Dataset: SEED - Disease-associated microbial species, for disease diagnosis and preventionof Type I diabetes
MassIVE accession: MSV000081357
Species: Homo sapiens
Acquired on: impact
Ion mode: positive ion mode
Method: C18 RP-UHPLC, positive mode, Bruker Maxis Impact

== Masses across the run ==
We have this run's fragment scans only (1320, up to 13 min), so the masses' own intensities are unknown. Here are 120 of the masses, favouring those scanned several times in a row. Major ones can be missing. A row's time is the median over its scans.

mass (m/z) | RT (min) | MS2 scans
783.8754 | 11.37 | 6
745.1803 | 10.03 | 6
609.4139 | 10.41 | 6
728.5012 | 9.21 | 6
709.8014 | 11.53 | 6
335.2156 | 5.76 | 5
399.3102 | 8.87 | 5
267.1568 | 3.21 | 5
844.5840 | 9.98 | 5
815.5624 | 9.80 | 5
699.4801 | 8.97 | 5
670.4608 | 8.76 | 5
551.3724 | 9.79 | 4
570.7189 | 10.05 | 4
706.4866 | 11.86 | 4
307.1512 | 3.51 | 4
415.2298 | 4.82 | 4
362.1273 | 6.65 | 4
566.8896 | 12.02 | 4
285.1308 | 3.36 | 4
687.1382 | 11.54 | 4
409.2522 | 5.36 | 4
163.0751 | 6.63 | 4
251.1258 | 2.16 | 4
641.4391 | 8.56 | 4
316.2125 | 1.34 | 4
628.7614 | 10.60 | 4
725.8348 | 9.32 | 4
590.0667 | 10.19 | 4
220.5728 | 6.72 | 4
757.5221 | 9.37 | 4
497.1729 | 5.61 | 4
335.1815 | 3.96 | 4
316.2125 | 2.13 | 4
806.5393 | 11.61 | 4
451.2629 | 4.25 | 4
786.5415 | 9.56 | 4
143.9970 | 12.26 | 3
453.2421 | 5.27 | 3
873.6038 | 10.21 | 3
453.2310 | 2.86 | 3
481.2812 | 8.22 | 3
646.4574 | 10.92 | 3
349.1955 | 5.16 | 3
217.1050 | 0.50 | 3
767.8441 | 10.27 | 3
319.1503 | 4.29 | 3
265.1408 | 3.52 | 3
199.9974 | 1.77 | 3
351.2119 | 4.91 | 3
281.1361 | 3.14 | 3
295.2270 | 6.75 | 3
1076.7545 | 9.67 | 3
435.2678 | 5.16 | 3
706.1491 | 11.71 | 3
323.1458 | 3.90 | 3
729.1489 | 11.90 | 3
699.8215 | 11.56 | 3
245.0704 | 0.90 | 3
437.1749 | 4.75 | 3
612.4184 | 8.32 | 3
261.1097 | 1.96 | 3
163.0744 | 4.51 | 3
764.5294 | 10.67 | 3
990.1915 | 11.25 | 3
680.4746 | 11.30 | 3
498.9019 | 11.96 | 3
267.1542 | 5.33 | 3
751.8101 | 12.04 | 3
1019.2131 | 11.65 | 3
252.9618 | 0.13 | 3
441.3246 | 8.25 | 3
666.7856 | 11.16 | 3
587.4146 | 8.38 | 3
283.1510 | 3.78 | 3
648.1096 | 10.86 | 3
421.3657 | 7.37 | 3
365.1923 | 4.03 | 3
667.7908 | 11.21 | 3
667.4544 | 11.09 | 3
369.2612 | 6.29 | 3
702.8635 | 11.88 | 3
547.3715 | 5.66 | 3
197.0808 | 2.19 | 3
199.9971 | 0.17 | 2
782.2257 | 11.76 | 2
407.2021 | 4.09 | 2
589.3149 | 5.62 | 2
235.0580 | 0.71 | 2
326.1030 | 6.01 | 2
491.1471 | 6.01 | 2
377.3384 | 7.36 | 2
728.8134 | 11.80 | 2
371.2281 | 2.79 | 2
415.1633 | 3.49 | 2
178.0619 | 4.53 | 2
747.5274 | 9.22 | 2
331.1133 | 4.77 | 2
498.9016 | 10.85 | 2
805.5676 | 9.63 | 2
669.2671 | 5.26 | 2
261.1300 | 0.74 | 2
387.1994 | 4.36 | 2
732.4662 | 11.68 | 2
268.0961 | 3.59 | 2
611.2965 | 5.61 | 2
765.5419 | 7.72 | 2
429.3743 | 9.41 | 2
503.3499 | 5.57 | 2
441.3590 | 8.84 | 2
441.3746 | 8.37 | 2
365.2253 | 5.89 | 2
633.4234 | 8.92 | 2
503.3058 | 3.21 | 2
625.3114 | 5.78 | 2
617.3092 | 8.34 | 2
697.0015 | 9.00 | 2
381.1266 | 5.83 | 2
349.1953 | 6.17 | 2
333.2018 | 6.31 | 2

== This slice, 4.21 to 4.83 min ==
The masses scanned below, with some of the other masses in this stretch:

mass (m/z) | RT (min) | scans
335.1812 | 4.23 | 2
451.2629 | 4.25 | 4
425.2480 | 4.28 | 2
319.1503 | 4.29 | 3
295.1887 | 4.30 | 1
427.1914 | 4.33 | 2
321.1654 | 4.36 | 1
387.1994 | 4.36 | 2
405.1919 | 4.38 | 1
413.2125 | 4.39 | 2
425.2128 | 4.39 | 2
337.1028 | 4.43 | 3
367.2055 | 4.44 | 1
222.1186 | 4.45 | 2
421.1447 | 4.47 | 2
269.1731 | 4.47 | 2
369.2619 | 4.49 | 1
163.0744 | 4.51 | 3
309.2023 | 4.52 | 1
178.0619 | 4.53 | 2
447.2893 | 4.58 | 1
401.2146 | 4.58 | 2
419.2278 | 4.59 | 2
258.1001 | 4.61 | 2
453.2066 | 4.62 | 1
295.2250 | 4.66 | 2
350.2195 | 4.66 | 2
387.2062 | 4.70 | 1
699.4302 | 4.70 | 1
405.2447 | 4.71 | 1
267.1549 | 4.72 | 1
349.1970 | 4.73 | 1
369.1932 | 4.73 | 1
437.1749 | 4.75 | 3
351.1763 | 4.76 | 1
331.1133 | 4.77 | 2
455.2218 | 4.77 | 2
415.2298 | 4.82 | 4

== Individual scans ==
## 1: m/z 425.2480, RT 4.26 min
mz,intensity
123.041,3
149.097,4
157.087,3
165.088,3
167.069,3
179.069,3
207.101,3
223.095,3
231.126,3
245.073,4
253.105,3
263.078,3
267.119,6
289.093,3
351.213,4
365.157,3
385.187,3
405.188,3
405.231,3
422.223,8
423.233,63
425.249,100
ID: Ranked ion formulas (unconfirmed): C22H37N2O4S+ 0.08.

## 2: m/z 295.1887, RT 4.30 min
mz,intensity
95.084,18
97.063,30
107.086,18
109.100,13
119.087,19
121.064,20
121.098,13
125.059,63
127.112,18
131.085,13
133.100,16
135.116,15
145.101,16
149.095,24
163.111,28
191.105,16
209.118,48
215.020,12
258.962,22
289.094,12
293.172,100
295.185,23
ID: Ranked ion formulas (unconfirmed): C17H27O4+ 0.31.

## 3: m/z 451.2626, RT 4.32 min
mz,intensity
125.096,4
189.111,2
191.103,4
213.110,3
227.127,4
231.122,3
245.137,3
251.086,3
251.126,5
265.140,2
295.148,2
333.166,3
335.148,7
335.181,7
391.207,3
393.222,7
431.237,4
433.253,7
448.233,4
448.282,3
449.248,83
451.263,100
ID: Ranked ion formulas (unconfirmed): C23H40NaO7+ 0.20.

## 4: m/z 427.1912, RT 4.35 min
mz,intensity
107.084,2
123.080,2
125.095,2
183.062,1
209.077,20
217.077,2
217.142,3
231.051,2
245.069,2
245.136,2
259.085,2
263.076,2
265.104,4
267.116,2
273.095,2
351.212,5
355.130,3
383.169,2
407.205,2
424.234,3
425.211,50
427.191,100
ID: Ion formula probably C19H32NaO9+. Another ion of the same compound would help confirm this.

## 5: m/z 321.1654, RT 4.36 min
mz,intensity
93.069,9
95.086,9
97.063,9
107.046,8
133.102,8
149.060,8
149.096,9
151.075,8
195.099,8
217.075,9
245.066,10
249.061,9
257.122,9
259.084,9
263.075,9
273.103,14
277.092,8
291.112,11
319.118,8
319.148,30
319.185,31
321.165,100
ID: By mass alone: 95.086 C7H11+.

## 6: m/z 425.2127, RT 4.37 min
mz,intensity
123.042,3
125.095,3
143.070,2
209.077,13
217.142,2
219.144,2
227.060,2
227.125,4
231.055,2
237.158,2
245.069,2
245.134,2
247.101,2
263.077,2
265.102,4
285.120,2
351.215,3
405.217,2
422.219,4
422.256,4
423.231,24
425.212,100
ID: Neutral losses: C2H2O3 to 351.215.

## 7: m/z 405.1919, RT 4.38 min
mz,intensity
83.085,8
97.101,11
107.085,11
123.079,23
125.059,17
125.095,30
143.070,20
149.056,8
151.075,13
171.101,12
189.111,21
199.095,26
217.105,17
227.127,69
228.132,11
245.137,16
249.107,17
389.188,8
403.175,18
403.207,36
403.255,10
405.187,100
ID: By mass alone: 97.101 C7H13+, 83.085 C6H11+.

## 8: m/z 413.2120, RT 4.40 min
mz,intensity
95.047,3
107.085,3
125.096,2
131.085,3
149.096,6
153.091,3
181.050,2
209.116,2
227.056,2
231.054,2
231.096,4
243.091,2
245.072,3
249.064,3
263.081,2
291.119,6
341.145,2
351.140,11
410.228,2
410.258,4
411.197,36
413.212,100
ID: Ion formula probably C19H34NaO8+. Another ion of the same compound would help confirm this.

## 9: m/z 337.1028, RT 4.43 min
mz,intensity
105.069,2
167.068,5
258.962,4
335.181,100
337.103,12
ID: Ion formula probably C18H18NaO5+. Another ion of the same compound would help confirm this. Much of the strong signal is not assigned to this ion.

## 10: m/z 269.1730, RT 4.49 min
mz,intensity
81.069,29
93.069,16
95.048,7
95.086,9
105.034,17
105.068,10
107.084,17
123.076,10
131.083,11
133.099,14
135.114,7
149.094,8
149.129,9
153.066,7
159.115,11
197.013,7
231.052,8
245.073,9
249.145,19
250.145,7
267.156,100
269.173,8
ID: Ion formula probably C15H25O4+. This scan alone may not settle the call. Much of the strong signal is not assigned to this ion.

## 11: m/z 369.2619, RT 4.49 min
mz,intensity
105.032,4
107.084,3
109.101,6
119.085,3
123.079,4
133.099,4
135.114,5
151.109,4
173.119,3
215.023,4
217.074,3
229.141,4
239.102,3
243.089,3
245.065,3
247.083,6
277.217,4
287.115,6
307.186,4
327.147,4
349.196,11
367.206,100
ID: Ion formula probably C21H37O5+. This scan alone may not settle the call. Much of the strong signal is not assigned to this ion.

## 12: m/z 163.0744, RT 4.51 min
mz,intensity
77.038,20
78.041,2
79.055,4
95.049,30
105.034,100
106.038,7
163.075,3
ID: Ion formula probably C10H11O2+. This scan alone may not settle the call. Estimated probability 0.80.
Candidates, with the chance of each:
Benzoylacetone, CC(=O)CC(=O)c1ccccc1 as [M+H]+ (0.25)
2-hydroxypropyl benzoate, CC(O)COC(=O)c1ccccc1 as [M+H-H2O]+ (0.04)
Allyl benzoate, C=CCOC(=O)c1ccccc1 as [M+H]+ (0.03)
none of these (0.68)
Peaks:
77.038 = C6H5+ loss of C4H6O2
79.055 = C6H7+ loss of C4H4O2
95.049 = C6H7O+ loss of C4H4O
105.034 = C7H5O+ loss of C3H6O
163.075 = C10H11O2+ precursor

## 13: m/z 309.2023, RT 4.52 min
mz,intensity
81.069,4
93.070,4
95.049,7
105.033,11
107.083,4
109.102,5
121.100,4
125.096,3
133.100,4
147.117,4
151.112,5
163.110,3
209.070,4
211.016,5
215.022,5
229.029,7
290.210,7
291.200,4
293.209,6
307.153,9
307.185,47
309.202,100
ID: Ranked ion formulas (unconfirmed): C13H29N2O6+ 0.08.

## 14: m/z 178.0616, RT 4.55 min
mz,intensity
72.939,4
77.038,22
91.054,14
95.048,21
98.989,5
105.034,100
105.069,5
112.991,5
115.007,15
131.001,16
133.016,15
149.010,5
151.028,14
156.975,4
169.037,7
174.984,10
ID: Ion formula probably C8H8N3O2+. Estimated probability 0.58.
Candidates for C8H7N3O2 [M+H]+, with the chance of each:
azidomethyl benzoate, [N-]=[N+]=NCOC(=O)c1ccccc1 (0.17)
N-carbamoyliminobenzamide, NC(=O)N=NC(=O)c1ccccc1 (0.05)
none of these (0.78)
Peaks:
77.038 = C6H5+
91.054 = C7H7+ loss of CHN3O2
105.034 = C7H5O+ loss of CH3N3O

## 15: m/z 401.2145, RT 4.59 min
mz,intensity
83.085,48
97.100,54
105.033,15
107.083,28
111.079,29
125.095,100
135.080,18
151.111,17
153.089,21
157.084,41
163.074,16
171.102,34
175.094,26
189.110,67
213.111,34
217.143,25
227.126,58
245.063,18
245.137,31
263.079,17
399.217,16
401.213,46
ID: Ion formula probably C20H33O8+. Another ion of the same compound would help confirm this. Estimated probability 0.56.
Peaks:
83.085 = C6H11+
97.100 = C7H13+
105.033 = C7H5O+
111.079 = C7H11O+
125.095 = C8H13O+
135.080 = C9H11O+
151.111 = C10H15O+
153.089 = C9H13O2+
163.074 = C10H11O2+
171.102 = C9H15O3+
213.111 = C11H17O4+
217.143 = C11H21O4+
227.126 = C12H19O4+
245.063 = C10H13O7+
245.137 = C12H21O5+
263.079 = C10H15O8+
401.213 = C20H33O8+ precursor

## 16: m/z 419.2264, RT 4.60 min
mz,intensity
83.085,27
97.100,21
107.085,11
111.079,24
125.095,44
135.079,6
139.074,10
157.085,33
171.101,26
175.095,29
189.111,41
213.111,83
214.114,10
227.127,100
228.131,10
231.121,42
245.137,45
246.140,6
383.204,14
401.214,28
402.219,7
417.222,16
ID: Ion formula probably C20H35O9+.
Peaks:
83.085 = C6H11+
97.100 = C7H13+
107.085 = C8H11+
111.079 = C7H11O+
125.095 = C8H13O+
135.079 = C9H11O+
139.074 = C8H11O2+
157.085 = C8H13O3+
171.101 = C9H15O3+
175.095 = C8H15O4+
189.111 = C9H17O4+
213.111 = C11H17O4+
227.127 = C12H19O4+
231.121 = C11H19O5+
245.137 = C12H21O5+
383.204 = C20H31O7+ loss of 2 H2O
401.214 = C20H33O8+ loss of H2O

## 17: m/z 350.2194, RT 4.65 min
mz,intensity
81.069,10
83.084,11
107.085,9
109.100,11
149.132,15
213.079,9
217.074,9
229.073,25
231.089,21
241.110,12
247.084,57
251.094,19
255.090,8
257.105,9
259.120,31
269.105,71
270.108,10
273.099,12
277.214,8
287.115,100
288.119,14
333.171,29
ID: Ion formula probably C16H32NO7+. This scan alone may not settle the call. Much of the strong signal is not assigned to this ion.

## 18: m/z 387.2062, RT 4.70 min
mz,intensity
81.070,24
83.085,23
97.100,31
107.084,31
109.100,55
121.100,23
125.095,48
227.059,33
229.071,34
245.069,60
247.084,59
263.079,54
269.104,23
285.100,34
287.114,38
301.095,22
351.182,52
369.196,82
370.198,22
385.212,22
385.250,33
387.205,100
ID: Neutral losses: H2O to 369.196, 2 H2O to 351.182. By mass alone: 97.100 C7H13+, 83.085 C6H11+. Ranked ion formulas (unconfirmed): C20H27N4O4+ 0.08.

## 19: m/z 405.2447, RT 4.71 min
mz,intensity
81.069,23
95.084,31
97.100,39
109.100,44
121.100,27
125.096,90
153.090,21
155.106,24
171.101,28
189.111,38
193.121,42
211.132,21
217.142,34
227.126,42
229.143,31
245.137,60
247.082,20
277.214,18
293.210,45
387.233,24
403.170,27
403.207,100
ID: The ion is C20H37O8+. Estimated probability 0.98.
Peaks:
81.069 = C6H9+
95.084 = C7H11+
97.100 = C7H13+
109.100 = C8H13+
121.100 = C9H13+
125.096 = C8H13O+
153.090 = C9H13O2+
155.106 = C9H15O2+
171.101 = C9H15O3+
189.111 = C9H17O4+
193.121 = C12H17O2+
211.132 = C12H19O3+
217.142 = C11H21O4+
227.126 = C12H19O4+
229.143 = C12H21O4+
245.137 = C12H21O5+
247.082 = C10H15O7+
277.214 = C18H29O2+
293.210 = C18H29O3+

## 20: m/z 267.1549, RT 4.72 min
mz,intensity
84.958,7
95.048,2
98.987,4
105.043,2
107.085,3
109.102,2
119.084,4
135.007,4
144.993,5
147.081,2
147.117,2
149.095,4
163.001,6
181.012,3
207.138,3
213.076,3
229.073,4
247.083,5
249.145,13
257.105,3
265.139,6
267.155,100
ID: The ion is C13H24NaO4+. This scan alone may not settle the call.

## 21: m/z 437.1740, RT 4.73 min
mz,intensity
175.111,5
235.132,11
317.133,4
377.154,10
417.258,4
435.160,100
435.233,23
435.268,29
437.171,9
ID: Ion formula probably C20H30NaO9+.

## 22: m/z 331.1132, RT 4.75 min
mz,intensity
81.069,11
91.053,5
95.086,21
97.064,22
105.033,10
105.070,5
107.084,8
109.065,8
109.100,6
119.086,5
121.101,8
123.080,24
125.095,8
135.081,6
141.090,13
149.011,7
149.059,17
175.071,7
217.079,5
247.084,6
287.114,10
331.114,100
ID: Likely formula C16H20O6 ([M+Na]+, ion C16H20NaO6+). This scan alone may not settle the call. Estimated probability 0.73.
Candidates for C16H20O6 [M+Na]+, with the chance of each:
2-[2-(2-prop-2-enoyloxyethoxy)ethoxy]ethyl benzoate, C=CC(=O)OCCOCCOCCOC(=O)c1ccccc1 (0.07)
CCOC(=O)CC1(C2(c3ccccc3)OCCO2)OCCO1 (0.06)
none of these (0.87)
Peaks:
95.086 = C7H11+
105.070 = C8H9+
109.065 = C7H9O+
119.086 = C9H11+
121.101 = C9H13+
135.081 = C9H11O+
331.114 = C16H20NaO6+ precursor

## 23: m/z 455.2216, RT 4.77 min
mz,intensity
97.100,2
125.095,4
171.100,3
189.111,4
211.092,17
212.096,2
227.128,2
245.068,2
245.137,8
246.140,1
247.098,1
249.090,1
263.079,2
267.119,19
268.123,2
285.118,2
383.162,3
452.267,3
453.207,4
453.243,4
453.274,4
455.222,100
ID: Ion formula probably C21H36NaO9+.
Peaks:
97.100 = C7H13+
189.111 = C9H17O4+
211.092 = C9H16NaO4+
245.068 = C10H13O7+
247.098 = C14H15O4+
263.079 = C10H15O8+
267.119 = C12H20NaO5+
285.118 = C10H21O9+
455.222 = C21H36NaO9+ precursor

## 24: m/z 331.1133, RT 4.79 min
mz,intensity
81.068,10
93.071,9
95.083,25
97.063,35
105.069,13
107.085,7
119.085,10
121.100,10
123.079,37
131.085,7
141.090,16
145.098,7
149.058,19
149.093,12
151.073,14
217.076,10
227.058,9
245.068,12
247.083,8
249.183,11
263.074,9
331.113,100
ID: Likely formula C16H20O6 ([M+Na]+, ion C16H20NaO6+). This scan alone may not settle the call. Estimated probability 0.71.
Candidates for C16H20O6 [M+Na]+, with the chance of each:
2-[2-(2-prop-2-enoyloxyethoxy)ethoxy]ethyl benzoate, C=CC(=O)OCCOCCOCCOC(=O)c1ccccc1 (0.06)
CCOC(=O)CC1(C2(c3ccccc3)OCCO2)OCCO1 (0.05)
none of these (0.89)
Peaks:
93.071 = C7H9+
97.063 = C4H10NaO+
123.079 = C6H12NaO+
149.093 = C8H14NaO+
151.073 = C7H12NaO2+
227.058 = C10H11O6+
331.113 = C16H20NaO6+ precursor

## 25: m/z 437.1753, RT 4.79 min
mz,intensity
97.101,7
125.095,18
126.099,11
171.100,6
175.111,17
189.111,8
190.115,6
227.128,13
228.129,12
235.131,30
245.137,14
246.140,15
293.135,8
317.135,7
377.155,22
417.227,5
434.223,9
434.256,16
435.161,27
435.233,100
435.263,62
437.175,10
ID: Ion formula probably C20H30NaO9+.

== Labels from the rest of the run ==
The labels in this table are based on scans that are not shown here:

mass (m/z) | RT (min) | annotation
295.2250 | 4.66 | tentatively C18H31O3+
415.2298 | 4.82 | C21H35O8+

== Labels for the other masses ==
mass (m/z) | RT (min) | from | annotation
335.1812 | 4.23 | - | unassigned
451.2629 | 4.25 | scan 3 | unassigned
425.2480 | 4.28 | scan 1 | unassigned
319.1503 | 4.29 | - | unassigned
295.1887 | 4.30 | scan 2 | unassigned
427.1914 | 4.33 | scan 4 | tentatively C19H32NaO9+
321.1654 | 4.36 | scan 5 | unassigned
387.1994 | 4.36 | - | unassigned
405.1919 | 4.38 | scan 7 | unassigned
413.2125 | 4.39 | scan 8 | tentatively C19H34NaO8+
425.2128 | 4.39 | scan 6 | unassigned
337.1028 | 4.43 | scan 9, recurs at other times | tentatively C18H18NaO5+ (the spectrum may be mixed) (perhaps background, or a peak's tail)
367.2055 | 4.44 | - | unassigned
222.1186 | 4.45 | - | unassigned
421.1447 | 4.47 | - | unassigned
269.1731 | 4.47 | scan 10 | tentatively C15H25O4+ (the spectrum may be mixed)
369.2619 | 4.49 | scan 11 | tentatively C21H37O5+ (the spectrum may be mixed)
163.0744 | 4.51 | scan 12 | tentatively C10H11O2+
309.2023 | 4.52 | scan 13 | unassigned
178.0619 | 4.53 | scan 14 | tentatively C8H8N3O2+
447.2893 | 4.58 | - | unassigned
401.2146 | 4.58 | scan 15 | tentatively C20H33O8+
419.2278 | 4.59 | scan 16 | tentatively C20H35O9+
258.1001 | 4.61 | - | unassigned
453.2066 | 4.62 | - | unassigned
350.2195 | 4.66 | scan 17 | tentatively C16H32NO7+ (the spectrum may be mixed)
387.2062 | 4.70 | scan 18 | unassigned
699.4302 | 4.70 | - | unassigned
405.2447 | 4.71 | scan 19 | C20H37O8+
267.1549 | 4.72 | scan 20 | probably C13H24NaO4+
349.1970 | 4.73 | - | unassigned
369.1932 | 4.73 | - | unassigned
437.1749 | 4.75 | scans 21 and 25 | tentatively C20H30NaO9+
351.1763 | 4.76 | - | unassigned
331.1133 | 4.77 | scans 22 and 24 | probably C16H20O6 [M+Na]+
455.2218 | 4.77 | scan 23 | tentatively C21H36NaO9+